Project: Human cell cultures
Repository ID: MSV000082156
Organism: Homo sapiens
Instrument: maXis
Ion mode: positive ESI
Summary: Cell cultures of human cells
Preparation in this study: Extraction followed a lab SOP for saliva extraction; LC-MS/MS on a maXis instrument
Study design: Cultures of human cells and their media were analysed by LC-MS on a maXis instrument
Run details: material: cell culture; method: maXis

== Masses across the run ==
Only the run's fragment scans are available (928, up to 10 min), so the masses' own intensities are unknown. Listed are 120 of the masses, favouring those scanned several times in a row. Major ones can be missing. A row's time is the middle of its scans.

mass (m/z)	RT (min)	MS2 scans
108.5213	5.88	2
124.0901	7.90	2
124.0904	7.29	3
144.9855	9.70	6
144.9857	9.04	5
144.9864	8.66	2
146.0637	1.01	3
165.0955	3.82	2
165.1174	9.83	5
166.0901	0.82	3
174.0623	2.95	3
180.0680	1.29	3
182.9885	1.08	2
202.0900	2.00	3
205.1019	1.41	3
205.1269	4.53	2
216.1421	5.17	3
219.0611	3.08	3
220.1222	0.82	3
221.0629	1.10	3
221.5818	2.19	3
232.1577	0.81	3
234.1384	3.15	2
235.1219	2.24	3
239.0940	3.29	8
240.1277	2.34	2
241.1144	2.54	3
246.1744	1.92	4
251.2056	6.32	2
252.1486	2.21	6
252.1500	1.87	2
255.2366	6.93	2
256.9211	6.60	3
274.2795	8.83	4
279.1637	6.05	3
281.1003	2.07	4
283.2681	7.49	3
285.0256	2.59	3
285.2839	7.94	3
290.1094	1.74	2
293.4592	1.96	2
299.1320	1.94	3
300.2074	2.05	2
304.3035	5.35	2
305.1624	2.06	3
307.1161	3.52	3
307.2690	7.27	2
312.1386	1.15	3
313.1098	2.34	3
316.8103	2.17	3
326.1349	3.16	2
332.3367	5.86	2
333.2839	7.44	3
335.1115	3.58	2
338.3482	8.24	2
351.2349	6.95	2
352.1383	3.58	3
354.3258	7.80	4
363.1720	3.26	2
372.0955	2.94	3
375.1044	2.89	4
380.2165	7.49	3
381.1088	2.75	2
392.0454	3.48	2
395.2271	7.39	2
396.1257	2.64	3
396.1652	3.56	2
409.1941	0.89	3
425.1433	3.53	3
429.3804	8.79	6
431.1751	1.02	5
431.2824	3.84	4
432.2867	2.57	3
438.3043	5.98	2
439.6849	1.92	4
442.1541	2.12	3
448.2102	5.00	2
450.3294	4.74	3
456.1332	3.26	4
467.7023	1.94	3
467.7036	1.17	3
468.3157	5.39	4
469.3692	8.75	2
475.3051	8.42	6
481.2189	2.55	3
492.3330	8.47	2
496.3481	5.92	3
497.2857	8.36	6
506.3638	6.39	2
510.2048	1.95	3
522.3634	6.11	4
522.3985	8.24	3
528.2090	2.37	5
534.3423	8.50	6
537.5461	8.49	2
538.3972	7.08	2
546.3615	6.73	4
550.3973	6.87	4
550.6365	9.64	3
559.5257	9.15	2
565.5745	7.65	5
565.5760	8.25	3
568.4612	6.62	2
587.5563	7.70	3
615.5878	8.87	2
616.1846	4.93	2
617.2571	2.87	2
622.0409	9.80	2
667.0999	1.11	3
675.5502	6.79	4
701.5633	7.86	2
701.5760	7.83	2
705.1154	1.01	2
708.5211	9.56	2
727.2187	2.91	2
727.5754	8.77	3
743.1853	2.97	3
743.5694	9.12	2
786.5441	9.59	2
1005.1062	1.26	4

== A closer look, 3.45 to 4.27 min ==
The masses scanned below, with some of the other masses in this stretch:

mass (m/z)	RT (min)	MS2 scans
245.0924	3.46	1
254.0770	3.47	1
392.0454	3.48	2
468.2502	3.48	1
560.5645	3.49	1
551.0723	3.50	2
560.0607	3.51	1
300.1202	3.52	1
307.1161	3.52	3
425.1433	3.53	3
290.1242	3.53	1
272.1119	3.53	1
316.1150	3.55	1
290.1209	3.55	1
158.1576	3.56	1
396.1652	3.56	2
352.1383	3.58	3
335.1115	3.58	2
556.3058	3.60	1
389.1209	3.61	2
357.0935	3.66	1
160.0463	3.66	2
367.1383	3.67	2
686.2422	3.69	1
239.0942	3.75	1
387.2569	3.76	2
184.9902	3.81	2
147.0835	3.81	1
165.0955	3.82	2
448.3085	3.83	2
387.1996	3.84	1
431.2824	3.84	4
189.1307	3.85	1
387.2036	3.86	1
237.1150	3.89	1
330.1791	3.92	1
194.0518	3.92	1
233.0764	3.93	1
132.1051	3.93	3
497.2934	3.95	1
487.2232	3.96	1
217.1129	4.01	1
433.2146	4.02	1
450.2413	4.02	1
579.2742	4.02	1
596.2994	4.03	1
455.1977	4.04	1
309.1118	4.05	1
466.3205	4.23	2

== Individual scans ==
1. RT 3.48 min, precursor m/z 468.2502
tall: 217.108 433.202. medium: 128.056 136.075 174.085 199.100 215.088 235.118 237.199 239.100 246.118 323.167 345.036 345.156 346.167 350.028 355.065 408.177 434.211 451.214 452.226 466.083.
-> Tentative composition C20H38NO11+. A better scan would help confirm this.

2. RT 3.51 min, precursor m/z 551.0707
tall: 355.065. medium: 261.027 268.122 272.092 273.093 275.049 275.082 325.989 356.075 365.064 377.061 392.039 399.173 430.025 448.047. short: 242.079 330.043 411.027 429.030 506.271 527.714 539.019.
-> Ranked ion formulas (unconfirmed): C15H25N2O16P2+ 0.13.

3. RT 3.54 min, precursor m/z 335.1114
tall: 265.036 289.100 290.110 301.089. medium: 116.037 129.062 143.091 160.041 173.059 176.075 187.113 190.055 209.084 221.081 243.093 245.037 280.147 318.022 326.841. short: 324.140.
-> Tentative composition C16H19N2O4S+. A better scan would help confirm this.
Annotated peaks:
143.091 C8H15S+
160.041 C9H6NO2+
173.059 C11H9O2+
176.075 C7H14NO2S+
187.113 C13H15O+
190.055 C7H12NO3S+
221.081 C12H13O4+
245.037 C12H9N2O2S+ (C4H10O2 lost)
289.100 C15H17N2O2S+ (CH2O2 lost)

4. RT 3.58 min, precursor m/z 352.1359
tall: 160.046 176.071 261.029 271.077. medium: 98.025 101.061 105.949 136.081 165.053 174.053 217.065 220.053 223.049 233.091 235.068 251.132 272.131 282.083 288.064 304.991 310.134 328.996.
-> Ion formula C16H22N3O4S+; adduct and structure open. A better scan would help confirm this.
Annotated peaks:
98.025 C4H4NO2+
101.061 C5H9O2+
136.081 C5H14NOS+
174.053 C5H8N3O4+
176.071 C10H10NO2+
217.065 C8H13N2O3S+
223.049 C13H7N2O2+
233.091 C12H13N2O3+
271.077 C11H15N2O4S+ (C5H7N lost)
282.083 C13H16NO4S+ (C3H6N2 lost)

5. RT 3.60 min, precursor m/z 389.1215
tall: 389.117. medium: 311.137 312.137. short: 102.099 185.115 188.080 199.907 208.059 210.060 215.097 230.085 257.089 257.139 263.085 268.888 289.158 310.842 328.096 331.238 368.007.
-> Tentative composition C17H22N2NaO5S+. A better scan would help confirm this.
Annotated peaks:
210.060 C10H12NO2S+
257.089 C12H14N2NaO3+
289.158 C16H21N2O3+ (CHNaO2S lost)
311.137 C16H20N2NaO3+ (CH2O2S lost)
328.096 C16H19NNaO3S+ (CH3NO2 lost)
389.117 precursor
Candidates for C17H22N2O5S [M+Na]+, with the chance of each:
COC(=O)C(NC(=O)Cc1ccccc1)C1NC(C(=O)O)C(C)(C)S1 0.43
none of these 0.57

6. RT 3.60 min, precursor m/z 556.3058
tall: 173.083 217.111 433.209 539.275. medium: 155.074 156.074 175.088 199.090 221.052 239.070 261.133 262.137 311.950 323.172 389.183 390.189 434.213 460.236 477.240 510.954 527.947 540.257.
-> Tentative composition C24H46NO13+. A better scan would help confirm this.
Annotated peaks:
173.083 C8H13O4+
239.070 C15H11O3+
261.133 C12H21O6+
323.172 C14H27O8+
477.240 C22H37O11+
539.275 C24H43O13+ (NH3 lost)

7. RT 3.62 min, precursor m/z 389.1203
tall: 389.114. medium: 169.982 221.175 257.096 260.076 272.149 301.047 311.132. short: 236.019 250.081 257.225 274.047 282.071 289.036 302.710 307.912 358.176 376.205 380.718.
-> Tentative composition C17H22N2NaO5S+. A better scan would help confirm this.

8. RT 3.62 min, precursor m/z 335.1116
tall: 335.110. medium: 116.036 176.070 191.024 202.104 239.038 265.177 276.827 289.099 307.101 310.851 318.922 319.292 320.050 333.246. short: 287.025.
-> Tentative composition C16H19N2O4S+. A better scan would help confirm this.

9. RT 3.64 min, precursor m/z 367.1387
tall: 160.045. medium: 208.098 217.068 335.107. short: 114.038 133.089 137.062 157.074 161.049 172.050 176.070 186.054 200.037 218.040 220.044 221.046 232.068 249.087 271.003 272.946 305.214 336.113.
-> [M+H]+ of C17H22N2O5S; best candidate, uncertain: COC(=O)C(NC(=O)Cc1ccccc1)C1NC(C(=O)O)C(C)(C)S1. Class: Carboxylic acids and derivatives.
Annotated peaks:
114.038 C5H8NS+
160.045 C6H10NO2S+
186.054 C11H8NO2+
208.098 C11H14NO3+
220.044 C11H10NO2S+
249.087 C12H13N2O4+
335.107 C16H19N2O4S+ (CH4O lost)
Candidates for C17H22N2O5S [M+H]+, with the chance of each:
COC(=O)C(NC(=O)Cc1ccccc1)C1NC(C(=O)O)C(C)(C)S1 0.69
none of these 0.31

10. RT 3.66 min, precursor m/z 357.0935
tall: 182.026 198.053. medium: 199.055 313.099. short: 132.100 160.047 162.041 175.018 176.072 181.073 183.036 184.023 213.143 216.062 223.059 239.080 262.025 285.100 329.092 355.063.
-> Likely formula C16H18N2O4S ([M+Na]+, ion C16H18N2NaO4S+).
Annotated peaks:
181.073 C10H10N2Na+
184.023 C11H6NS+
198.053 C10H9NNaO2+
239.080 C12H12N2NaO2+
313.099 C15H18N2NaO2S+ (CO2 lost)
329.092 C15H18N2NaO3S+ (CO lost)
Candidates for C16H18N2O4S [M+Na]+, with the chance of each:
Penicillin G, CC1(C)SC2C(NC(=O)Cc3ccccc3)C(=O)N2C1C(=O)O 0.24
Cc1ccc(C(=O)NC2C(=O)N3C2SC(C)(C)C3C(=O)O)cc1 0.10
none of these 0.66

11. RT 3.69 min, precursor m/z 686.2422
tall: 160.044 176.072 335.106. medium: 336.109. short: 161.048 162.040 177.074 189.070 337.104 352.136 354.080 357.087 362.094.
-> Tentative composition C32H40N5O8S2+. This ion alone may not settle the call.
Annotated peaks:
160.044 C6H10NO2S+
176.072 C10H10NO2+

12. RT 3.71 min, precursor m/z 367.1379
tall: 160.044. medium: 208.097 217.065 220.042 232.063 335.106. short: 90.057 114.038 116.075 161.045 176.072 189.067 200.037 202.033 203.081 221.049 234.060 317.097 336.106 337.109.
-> [M+H]+ of C17H22N2O5S, probably COC(=O)C(NC(=O)Cc1ccccc1)C1NC(C(=O)O)C(C)(C)S1. Class: Carboxylic acids and derivatives.
Annotated peaks:
90.057 C3H8NO2+
114.038 C5H8NS+
160.044 C6H10NO2S+
176.072 C10H10NO2+
202.033 C11H8NOS+
208.097 C11H14NO3+
234.060 C12H12NO2S+
317.097 C16H17N2O3S+
335.106 C16H19N2O4S+ (CH4O lost)
Candidates for C17H22N2O5S [M+H]+, with the chance of each:
COC(=O)C(NC(=O)Cc1ccccc1)C1NC(C(=O)O)C(C)(C)S1 0.71
none of these 0.29

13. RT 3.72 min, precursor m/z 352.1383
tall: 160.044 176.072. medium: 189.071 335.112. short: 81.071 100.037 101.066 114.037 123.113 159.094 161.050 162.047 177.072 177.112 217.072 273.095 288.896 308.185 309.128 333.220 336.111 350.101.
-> Comes out with scan 10, and the two masses fit one molecule, C16H18N2O4S, as [M+Na]+ there and [M+NH4]+ here. [M+NH4]+ of C16H18N2O4S; a weak lead is Penicillin G, CC1(C)SC2C(NC(=O)Cc3ccccc3)C(=O)N2C1C(=O)O or something close to it. A better scan would help confirm this.
Annotated peaks:
81.071 C6H9+
160.044 C6H10NO2S+
176.072 C10H10NO2+
309.128 C15H21N2O3S+ (HNCO lost)

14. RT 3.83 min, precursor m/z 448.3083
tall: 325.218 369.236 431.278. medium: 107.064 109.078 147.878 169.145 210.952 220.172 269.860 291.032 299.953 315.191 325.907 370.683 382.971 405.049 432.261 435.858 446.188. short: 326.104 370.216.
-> Precursor loses NH3 to 431.278. Small ions: 109.078 C6H9N2+.

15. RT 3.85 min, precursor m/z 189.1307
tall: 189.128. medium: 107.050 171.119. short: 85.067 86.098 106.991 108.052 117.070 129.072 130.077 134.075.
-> Tentative composition C13H17O+. A better scan would help confirm this.
Annotated peaks:
85.067 C5H9O+
107.050 C7H7O+ (C6H10 lost)
117.070 C9H9+ (C4H8O lost)
129.072 C10H9+ (C3H8O lost)
171.119 C13H15+ (H2O lost)
189.128 precursor

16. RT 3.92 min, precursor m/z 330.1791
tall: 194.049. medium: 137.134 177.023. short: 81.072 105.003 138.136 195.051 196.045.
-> Likely formula C16H27NO4S ([M+H]+, ion C16H28NO4S+).
Annotated peaks:
81.072 C6H9+
137.134 C10H17+
177.023 C6H9O4S+
194.049 C6H12NO4S+
Candidates for C16H27NO4S [M+H]+, with the chance of each:
CC1(C)C2CCC1(C)C(OC(=O)CCSCC(N)C(=O)O)C2 (in silico) 0.15
none of these 0.85

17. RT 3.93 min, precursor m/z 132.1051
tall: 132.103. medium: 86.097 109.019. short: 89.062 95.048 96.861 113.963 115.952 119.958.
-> Small ions: 89.062 C4H9O2+. Possible markers: 89.062 (polyethylene glycol unit).

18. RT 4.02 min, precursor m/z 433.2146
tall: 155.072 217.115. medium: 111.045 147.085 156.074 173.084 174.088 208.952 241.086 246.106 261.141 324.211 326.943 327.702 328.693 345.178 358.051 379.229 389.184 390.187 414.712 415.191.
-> Tentative composition C20H33O10+. A better scan would help confirm this.

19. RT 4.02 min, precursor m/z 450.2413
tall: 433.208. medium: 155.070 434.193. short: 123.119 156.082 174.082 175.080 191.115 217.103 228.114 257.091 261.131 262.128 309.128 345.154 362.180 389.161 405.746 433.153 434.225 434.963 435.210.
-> [M+NH4]+ of C20H32O10; best candidate, uncertain: 1,4,7,14,17,20-hexaoxacyclohexacosane-8,13,21,26-tetrone, O=C1CCCCC(=O)OCCOCCOC(=O)CCCCC(=O)OCCOCCO1. Class: Carboxylic acids and derivatives. A better scan would help confirm this.
Annotated peaks:
123.119 C9H15+
155.070 C8H11O3+
156.082 C11H10N+
217.103 C17H13+
262.128 C11H20NO6+
362.180 C16H28NO8+ (C4H8O2 lost)
433.208 C20H33O10+ (NH3 lost)
Candidates for C20H32O10 [M+NH4]+, with the chance of each:
1,4,7,14,17,20-hexaoxacyclohexacosane-8,13,21,26-tetrone, O=C1CCCCC(=O)OCCOCCOC(=O)CCCCC(=O)OCCOCCO1 0.62
none of these 0.38

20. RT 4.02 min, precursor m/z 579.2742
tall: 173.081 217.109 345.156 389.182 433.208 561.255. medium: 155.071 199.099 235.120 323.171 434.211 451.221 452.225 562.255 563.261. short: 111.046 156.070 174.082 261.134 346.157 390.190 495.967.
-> Tentative composition C26H43O14+. A better scan would help confirm this.
Annotated peaks:
111.046 C6H7O2+
155.071 C8H11O3+
173.081 C8H13O4+
199.099 C10H15O4+
217.109 C10H17O5+
235.120 C10H19O6+
261.134 C12H21O6+
323.171 C14H27O8+
345.156 C16H25O8+
389.182 C18H29O9+
433.208 C20H33O10+
451.221 C20H35O11+
561.255 C26H41O13+ (H2O lost)
Candidates for C26H42O14 [M+H]+, with the chance of each:
O=C(O)CCCCC(=O)OCCOCCOC(=O)CCCCC(=O)OCCOCCOC(=O)CCCCC(=O)O (in silico) 0.11
none of these 0.89

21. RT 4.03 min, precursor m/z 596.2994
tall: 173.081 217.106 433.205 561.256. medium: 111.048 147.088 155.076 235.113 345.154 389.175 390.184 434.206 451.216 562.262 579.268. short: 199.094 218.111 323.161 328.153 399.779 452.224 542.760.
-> Tentative composition C26H46NO14+.
Annotated peaks:
173.081 C8H13O4+
217.106 C10H17O5+
235.113 C17H15O+
345.154 C16H25O8+
433.205 C20H33O10+
451.216 C20H35O11+
561.256 C26H41O13+ (H2O + NH3 lost)
579.268 C26H43O14+ (NH3 lost)

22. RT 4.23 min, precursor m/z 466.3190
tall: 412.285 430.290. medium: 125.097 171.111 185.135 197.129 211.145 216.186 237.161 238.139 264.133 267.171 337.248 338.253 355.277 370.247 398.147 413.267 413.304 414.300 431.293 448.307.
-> Ion formula C26H44NO6+; adduct and structure open.

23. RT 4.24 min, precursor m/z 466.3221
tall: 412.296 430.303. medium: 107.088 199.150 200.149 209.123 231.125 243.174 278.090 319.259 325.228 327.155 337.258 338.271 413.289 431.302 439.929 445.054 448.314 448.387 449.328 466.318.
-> Tentative composition C26H44NO6+.

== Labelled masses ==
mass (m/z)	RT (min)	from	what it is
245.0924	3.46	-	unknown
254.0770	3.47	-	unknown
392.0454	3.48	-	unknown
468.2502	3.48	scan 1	tentatively C20H38NO11+
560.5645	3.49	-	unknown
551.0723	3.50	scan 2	unknown
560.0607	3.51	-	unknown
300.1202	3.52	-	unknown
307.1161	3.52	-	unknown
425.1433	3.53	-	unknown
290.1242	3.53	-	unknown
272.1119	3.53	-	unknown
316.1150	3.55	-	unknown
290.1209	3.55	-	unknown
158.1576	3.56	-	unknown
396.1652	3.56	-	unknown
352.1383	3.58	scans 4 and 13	tentatively Penicillin G or an isomer, C16H18N2O4S [M+NH4]+
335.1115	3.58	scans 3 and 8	tentatively C16H19N2O4S+
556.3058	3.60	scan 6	tentatively C24H46NO13+
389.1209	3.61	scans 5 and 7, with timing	probably [M+Na]+ of the molecule that gives 367.1383 (C17H22N2O5S)
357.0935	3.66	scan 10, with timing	probably [M+Na]+ of the molecule that gives 352.1383 (tentatively Penicillin G or an isomer)
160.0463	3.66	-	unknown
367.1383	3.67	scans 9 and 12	likely COC(=O)C(NC(=O)Cc1ccccc1)C1NC(C(=O)O)C(C)(C)S1, C17H22N2O5S [M+H]+
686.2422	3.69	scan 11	tentatively C32H40N5O8S2+
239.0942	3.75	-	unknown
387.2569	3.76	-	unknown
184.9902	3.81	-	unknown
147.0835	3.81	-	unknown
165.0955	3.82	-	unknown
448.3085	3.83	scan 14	unknown
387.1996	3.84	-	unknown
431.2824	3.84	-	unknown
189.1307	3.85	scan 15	tentatively C13H17O+
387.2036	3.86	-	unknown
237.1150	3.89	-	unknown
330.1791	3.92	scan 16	probably C16H27NO4S [M+H]+
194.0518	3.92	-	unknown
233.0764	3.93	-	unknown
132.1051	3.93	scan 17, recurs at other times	unknown (perhaps background, or a peak's tail)
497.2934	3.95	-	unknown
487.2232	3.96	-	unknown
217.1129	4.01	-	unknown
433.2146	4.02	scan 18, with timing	probably [M+H]+ of the molecule that gives 450.2413 (C20H32O10), usually a lab contaminant
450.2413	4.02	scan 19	tentatively 1,4,7,14,17,20-hexaoxacyclohexacosane-8,13,21,26-tetrone, C20H32O10 [M+NH4]+, usually a lab contaminant
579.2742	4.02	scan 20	tentatively C26H43O14+
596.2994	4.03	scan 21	tentatively C26H46NO14+
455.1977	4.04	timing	probably [M+Na]+ of the molecule that gives 450.2413 (C20H32O10), usually a lab contaminant
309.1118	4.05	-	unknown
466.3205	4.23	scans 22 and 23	probably C26H44NO6+

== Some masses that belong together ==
- At 3.58 min, 2 masses probably come from one molecule, tentatively Penicillin G or an isomer (C16H18N2O4S): 352.1383 [M+NH4]+ and 357.0935 [M+Na]+.
- At 3.67 min, 2 masses probably come from one molecule, likely COC(=O)C(NC(=O)Cc1ccccc1)C1NC(C(=O)O)C(C)(C)S1 (C17H22N2O5S): 367.1383 [M+H]+ and 389.1209 [M+Na]+.
- At 4.02 min, 3 masses probably come from one molecule, tentatively 1,4,7,14,17,20-hexaoxacyclohexacosane-8,13,21,26-tetrone (C20H32O10), usually a lab contaminant: 450.2413 [M+NH4]+, 433.2146 [M+H]+ and 455.1977 [M+Na]+.